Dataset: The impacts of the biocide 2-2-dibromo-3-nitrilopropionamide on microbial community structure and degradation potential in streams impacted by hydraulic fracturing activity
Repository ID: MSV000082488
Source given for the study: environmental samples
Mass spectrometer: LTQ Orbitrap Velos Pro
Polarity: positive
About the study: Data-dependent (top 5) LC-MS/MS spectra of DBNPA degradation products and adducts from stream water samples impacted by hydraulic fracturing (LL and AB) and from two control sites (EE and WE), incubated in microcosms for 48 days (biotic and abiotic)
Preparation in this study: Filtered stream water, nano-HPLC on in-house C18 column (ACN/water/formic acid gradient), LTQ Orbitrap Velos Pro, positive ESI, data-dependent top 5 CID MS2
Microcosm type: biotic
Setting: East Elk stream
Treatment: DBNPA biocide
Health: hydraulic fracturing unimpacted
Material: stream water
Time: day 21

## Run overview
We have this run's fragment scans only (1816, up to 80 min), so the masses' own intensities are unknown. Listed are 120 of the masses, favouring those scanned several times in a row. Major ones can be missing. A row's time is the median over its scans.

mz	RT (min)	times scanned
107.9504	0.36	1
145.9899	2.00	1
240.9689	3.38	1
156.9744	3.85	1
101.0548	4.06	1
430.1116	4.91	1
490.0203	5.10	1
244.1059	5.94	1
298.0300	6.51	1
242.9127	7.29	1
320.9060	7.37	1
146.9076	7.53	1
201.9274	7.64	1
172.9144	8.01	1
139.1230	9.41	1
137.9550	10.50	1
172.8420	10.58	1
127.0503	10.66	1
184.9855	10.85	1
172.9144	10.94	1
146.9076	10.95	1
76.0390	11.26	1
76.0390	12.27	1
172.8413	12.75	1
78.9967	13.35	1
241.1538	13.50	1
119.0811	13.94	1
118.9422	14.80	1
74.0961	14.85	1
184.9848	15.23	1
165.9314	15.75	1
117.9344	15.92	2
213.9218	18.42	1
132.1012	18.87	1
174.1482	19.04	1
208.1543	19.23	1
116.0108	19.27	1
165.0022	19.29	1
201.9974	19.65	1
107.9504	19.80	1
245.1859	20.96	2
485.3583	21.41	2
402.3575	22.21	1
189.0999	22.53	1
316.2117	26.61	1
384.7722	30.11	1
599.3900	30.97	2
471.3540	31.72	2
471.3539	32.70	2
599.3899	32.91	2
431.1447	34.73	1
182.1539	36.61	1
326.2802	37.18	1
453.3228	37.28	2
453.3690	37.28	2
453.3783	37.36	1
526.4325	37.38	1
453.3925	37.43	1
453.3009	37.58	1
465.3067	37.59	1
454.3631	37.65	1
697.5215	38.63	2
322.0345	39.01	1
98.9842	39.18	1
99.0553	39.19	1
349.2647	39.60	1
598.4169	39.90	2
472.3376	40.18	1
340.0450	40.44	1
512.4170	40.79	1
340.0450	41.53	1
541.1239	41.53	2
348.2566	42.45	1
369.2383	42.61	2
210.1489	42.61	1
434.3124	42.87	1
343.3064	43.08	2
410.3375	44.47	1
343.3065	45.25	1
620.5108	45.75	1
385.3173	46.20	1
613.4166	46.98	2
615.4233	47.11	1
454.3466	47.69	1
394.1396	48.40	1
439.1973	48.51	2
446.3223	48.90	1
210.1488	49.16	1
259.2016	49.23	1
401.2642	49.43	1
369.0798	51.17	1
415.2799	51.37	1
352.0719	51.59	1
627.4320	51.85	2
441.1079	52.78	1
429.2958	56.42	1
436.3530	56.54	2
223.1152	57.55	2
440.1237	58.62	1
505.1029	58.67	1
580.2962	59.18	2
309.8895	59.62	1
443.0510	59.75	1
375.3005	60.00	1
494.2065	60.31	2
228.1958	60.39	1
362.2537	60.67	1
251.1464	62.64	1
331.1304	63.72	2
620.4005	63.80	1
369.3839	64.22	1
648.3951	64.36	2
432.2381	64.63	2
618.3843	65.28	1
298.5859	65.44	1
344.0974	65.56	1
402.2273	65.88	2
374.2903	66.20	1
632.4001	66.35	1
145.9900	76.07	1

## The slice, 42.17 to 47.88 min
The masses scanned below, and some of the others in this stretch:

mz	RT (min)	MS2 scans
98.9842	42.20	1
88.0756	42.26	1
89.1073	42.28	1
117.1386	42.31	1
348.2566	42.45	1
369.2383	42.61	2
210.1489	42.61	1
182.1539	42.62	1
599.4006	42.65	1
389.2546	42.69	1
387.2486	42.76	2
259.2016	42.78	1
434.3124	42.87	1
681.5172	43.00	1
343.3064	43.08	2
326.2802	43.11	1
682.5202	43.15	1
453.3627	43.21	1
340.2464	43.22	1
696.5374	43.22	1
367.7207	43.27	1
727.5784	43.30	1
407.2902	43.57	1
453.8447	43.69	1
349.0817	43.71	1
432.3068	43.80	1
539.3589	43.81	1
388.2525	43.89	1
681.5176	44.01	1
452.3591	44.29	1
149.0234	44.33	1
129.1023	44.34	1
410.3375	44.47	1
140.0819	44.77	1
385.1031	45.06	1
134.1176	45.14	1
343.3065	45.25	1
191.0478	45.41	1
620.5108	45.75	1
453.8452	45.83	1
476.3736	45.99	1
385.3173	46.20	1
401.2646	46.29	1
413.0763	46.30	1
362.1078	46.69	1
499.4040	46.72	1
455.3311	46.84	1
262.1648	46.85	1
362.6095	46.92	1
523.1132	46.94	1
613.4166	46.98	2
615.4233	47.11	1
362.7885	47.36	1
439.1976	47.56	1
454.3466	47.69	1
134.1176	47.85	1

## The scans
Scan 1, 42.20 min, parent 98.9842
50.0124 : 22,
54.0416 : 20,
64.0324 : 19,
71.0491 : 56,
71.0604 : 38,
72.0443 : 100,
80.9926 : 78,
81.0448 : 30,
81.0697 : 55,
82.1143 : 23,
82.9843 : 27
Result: No annotation.

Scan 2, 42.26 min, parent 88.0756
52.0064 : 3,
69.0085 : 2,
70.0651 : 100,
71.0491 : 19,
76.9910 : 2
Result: Likely formula C4H9NO ([M+H]+, ion C4H10NO+).
Peaks: 70.0651 = C4H8N+ (loss of H2O) | 71.0491 = C4H7O+ (loss of NH3)
Possible structures for C4H9NO [M+H]+ (probability): 3-aminobut-3-en-2-ol, C=C(N)C(C)O 0.20 | 2-methylazetidin-2-ol, CC1(O)CCN1 0.13 | 3-methylazetidin-2-ol, CC1CNC1O 0.07 | 2-(1-Aziridinyl)ethanol, OCCN1CC1 0.03 | something else 0.57

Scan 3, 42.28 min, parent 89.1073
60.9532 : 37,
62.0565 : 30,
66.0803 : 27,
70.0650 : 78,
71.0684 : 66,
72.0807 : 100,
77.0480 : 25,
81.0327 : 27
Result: Ion formula probably C4H13N2+. This spectrum alone may not be enough to confirm it. Much of the strong signal is not assigned to this ion.

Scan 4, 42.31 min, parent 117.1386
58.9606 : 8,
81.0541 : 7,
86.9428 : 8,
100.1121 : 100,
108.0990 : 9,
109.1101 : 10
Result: Likely formula C6H16N2 ([M+H]+, ion C6H17N2+). Likely class: Organonitrogen compounds.
Peaks: 100.1121 = C6H14N+ (loss of NH3)
Possible structures for C6H16N2 [M+H]+ (probability): 1,6-Hexanediamine, NCCCCCCN 0.47 | 2-propan-2-ylpropane-1,3-diamine, CC(C)C(CN)CN 0.07 | N',N'-diethylethane-1,2-diamine, CCN(CC)CCN 0.05 | something else 0.41

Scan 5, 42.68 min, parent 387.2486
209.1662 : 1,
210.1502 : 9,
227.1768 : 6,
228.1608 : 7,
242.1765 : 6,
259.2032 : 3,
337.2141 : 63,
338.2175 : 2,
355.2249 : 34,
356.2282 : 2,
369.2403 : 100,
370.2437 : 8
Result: Likely formula C19H34N2O6 ([M+H]+, ion C19H35N2O6+).
Peaks: 210.1502 = C12H20NO2+ | 227.1768 = C12H23N2O2+ | 228.1608 = C12H22NO3+ | 242.1765 = C13H24NO3+ | 337.2141 = C18H29N2O4+ | 355.2249 = C18H31N2O5+ (loss of CH4O) | 369.2403 = C19H33N2O5+ (loss of H2O)
Possible structures for C19H34N2O6 [M+H]+ (probability): COC(=O)CCCCC(=O)NCCCCCCNC(=O)CCCCC(=O)O (in silico) 0.14 | something else 0.86

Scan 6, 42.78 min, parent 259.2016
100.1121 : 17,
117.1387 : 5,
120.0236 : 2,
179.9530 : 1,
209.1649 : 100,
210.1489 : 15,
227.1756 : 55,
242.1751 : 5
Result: Likely formula C13H26N2O3 ([M+H]+, ion C13H27N2O3+). Likely class: Fatty Acyls.
Peaks: 100.1121 = C6H14N+ | 117.1387 = C6H17N2+ | 209.1649 = C12H21N2O+ | 210.1489 = C12H20NO2+ | 227.1756 = C12H23N2O2+ (loss of CH4O) | 242.1751 = C13H24NO3+ (loss of NH3)

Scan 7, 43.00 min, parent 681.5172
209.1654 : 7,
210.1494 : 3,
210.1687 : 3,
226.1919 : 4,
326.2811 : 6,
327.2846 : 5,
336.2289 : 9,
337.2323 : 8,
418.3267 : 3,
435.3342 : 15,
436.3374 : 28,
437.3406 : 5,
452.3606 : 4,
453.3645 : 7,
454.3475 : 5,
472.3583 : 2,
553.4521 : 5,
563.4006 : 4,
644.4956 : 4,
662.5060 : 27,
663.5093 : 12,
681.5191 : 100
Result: Ion formula probably C36H67N6O6+. What was isolated is the M+2 isotope of that ion.

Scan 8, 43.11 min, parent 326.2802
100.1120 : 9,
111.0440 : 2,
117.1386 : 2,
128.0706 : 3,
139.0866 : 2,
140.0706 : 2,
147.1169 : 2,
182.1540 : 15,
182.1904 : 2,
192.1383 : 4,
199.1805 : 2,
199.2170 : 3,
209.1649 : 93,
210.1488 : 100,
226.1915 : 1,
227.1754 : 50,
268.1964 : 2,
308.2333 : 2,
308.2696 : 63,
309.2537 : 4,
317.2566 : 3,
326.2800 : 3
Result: Ion formula C18H36N3O2+; adduct and structure open.
Peaks: 100.1120 = C6H14N+ | 182.1540 = C11H20NO+ | 209.1649 = C12H21N2O+ | 210.1488 = C12H20NO2+ | 227.1754 = C12H23N2O2+ (loss of C6H13N) | 308.2696 = C18H34N3O+ (loss of H2O) | 309.2537 = C18H33N2O2+ (loss of NH3) | 326.2800 = precursor

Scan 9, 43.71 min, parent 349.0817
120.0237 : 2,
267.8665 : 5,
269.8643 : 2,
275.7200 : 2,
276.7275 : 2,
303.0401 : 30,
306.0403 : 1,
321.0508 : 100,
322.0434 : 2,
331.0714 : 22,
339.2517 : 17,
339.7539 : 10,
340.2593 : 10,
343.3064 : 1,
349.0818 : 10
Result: Neutral losses: H2O to 331.0714, C2H4 to 321.0508, C2H6O to 303.0401. Ranked ion formulas (unconfirmed): C19H13N2O5+, score 0.60. Top candidate: [M+H]+ of C19H12N2O5. Under C19H13N2O5+: peaks explained: 331.0714 C19H11N2O4+, 321.0508 C17H9N2O5+.

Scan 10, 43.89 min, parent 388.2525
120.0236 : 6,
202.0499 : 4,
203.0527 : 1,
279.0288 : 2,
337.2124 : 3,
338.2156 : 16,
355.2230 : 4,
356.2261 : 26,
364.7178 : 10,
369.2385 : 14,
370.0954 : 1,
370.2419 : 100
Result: Neutral losses: H2O to 370.2419, CH4O to 356.2261. Ranked ion formulas (unconfirmed): C20H38NO4S+, score 0.33.

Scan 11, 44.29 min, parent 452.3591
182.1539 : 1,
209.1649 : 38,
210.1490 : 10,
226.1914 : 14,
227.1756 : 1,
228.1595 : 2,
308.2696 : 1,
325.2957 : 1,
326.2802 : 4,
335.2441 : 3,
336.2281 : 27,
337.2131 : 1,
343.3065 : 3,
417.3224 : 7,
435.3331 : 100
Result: Ion formula probably C24H46N5O3+.
Peaks: 209.1649 = C12H21N2O+ | 210.1490 = C12H20NO2+ | 226.1914 = C12H24N3O+ | 326.2802 = C18H36N3O2+ | 336.2281 = C18H30N3O3+ | 417.3224 = C24H41N4O2+ (loss of H2O + NH3) | 435.3331 = C24H43N4O3+ (loss of NH3)

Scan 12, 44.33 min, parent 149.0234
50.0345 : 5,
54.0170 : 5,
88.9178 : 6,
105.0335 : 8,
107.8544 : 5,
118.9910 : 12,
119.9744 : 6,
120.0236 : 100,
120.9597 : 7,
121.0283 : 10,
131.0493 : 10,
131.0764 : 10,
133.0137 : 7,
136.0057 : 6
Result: Ion formula probably C8H5O3+. Much of the strong signal is not assigned to this ion.

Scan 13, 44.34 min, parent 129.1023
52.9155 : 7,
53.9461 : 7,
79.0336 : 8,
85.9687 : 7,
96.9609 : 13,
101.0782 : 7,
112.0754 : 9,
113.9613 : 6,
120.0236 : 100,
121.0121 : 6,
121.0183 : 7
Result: Ion formula probably C6H13N2O+. Much of the strong signal is not assigned to this ion.

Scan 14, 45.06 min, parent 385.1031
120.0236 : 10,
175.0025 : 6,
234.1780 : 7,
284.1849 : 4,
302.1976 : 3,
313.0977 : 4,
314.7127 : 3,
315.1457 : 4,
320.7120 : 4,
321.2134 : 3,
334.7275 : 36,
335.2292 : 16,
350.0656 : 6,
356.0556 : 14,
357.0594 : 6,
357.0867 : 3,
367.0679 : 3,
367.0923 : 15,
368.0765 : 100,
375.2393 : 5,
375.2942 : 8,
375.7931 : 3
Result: Neutral losses: NH3 to 368.0765, H2O to 367.0923.

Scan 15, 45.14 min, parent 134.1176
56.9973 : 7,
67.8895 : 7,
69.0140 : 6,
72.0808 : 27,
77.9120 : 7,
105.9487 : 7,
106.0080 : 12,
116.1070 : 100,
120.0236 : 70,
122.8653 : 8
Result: Ion formula probably C6H16NO2+. This spectrum alone may not be enough to confirm it.
Peaks: 72.0808 = C4H10N+ (loss of C2H6O2) | 116.1070 = C6H14NO+ (loss of H2O)

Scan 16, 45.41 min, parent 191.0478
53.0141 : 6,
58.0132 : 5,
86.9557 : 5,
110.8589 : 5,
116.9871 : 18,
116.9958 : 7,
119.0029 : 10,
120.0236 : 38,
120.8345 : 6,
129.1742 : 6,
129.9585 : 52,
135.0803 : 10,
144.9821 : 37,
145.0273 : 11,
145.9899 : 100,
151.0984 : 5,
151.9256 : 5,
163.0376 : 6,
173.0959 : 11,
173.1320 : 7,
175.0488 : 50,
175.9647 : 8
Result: Likely metal adduct ion.

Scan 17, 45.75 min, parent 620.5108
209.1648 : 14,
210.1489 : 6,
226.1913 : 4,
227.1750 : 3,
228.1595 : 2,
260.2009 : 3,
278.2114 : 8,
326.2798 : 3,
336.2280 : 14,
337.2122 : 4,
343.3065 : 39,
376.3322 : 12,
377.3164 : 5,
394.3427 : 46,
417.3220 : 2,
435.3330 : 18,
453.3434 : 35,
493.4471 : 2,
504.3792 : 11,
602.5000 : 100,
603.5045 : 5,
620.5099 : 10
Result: Ion formula probably C35H66N5O4+.
Peaks: 209.1648 = C12H21N2O+ | 210.1489 = C12H20NO2+ | 278.2114 = C17H28NO2+ | 336.2280 = C18H30N3O3+ | 337.2122 = C18H29N2O4+ | 343.3065 = C18H39N4O2+ | 376.3322 = C23H42N3O+ | 377.3164 = C23H41N2O2+ | 394.3427 = C23H44N3O2+ | 435.3330 = C24H43N4O3+ | 453.3434 = C24H45N4O4+ | 504.3792 = C29H50N3O4+ | 602.5000 = C35H64N5O3+ (loss of H2O) | 620.5099 = precursor

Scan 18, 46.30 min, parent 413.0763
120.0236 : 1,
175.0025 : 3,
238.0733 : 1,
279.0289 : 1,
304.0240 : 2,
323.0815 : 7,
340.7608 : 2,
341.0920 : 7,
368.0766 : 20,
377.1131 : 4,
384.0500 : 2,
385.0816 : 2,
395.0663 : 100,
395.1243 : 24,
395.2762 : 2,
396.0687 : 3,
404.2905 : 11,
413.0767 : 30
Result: Likely formula C23H12N2O6 ([M+H]+, ion C23H13N2O6+). Likely class: Isoindoles and derivatives.
Peaks: 323.0815 = C21H11N2O2+ (loss of C2H2O4) | 341.0920 = C21H13N2O3+ (loss of C2O3) | 413.0767 = precursor

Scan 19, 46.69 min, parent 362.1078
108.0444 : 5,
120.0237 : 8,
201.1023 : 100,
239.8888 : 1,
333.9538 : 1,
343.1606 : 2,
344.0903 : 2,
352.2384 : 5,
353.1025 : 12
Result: Ranked ion formulas (unconfirmed): C18H21ClN3OS+, score 0.14.

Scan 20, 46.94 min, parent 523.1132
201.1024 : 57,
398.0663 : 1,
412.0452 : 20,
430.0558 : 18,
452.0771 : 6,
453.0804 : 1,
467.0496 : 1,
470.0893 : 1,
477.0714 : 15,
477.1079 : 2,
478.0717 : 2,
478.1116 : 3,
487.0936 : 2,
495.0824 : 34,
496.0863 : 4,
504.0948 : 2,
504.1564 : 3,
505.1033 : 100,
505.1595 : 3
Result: Neutral losses: H2O to 505.1033, C2H4 to 495.0824, C2H6O to 477.0714. Ranked ion formulas (unconfirmed): C29H19N2O8+, score 0.69. Top candidate: [M+H]+ of C29H18N2O8. Under C29H19N2O8+: peaks explained: 505.1033 C29H17N2O7+, 495.0824 C27H15N2O8+, 452.0771 C26H14NO7+, 430.0558 C23H12NO8+.

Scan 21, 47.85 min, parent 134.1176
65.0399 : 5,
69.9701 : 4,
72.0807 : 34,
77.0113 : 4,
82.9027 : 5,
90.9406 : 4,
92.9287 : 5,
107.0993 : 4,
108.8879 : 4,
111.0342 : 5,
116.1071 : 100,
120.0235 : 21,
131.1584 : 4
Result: Ion formula probably C6H16NO2+. This spectrum alone may not be enough to confirm it.
Peaks: 72.0807 = C4H10N+ (loss of C2H6O2) | 116.1071 = C6H14NO+ (loss of H2O)

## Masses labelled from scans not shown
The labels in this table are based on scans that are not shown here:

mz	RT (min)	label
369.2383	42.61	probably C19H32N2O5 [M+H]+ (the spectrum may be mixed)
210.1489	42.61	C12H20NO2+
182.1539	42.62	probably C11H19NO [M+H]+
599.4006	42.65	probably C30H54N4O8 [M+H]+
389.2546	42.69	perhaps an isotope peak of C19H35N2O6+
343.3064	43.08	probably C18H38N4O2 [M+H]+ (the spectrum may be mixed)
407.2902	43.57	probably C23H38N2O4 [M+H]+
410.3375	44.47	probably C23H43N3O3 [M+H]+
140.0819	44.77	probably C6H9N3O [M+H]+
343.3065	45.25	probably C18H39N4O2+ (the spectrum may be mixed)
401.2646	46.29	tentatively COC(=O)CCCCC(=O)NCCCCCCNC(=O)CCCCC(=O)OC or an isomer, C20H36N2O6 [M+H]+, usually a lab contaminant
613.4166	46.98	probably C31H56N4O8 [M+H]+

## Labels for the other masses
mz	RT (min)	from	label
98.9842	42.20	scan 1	unknown
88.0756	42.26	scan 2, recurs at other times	probably C4H9NO [M+H]+ (perhaps background, or a peak's tail)
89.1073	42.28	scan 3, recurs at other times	tentatively C4H13N2+ (the spectrum may be mixed) (perhaps background, or a peak's tail)
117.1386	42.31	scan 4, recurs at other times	probably C6H16N2 [M+H]+ (perhaps background, or a peak's tail)
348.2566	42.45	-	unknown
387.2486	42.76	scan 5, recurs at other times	probably C19H34N2O6 [M+H]+ (perhaps background, or a peak's tail)
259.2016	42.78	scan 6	probably C13H26N2O3 [M+H]+
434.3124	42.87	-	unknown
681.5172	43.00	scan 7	perhaps an isotope peak of C36H67N6O6+
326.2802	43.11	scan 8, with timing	probably [M+H-NH3]+ of the molecule that gives 343.3064 (C18H38N4O2)
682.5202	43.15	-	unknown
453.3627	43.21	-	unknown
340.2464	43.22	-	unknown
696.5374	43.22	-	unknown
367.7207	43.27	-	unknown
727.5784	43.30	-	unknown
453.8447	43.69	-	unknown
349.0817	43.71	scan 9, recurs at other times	unknown (perhaps background, or a peak's tail)
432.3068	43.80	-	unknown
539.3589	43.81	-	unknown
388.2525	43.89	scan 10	unknown
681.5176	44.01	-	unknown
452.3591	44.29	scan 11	tentatively C24H46N5O3+
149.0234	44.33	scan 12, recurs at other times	tentatively C8H5O3+ (the spectrum may be mixed) (perhaps background, or a peak's tail)
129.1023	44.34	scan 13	tentatively C6H13N2O+ (the spectrum may be mixed)
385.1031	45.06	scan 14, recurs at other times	unknown (perhaps background, or a peak's tail)
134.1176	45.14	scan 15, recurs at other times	tentatively C6H16NO2+ (perhaps background, or a peak's tail)
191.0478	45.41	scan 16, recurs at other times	probably a metal adduct ion (perhaps background, or a peak's tail)
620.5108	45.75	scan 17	tentatively C35H66N5O4+
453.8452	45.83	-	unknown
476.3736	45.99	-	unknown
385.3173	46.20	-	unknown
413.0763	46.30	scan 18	probably C23H12N2O6 [M+H]+
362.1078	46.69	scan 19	unknown
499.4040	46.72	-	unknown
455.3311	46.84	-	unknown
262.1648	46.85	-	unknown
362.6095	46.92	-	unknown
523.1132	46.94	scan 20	unknown
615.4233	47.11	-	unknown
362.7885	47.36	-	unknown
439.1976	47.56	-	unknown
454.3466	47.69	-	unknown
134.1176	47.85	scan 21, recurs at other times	tentatively C6H16NO2+ (perhaps background, or a peak's tail)

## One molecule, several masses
- At 43.08 min, 2 masses probably come from one molecule, C18H38N4O2: 343.3064 [M+H]+ and 326.2802 [M+H-NH3]+.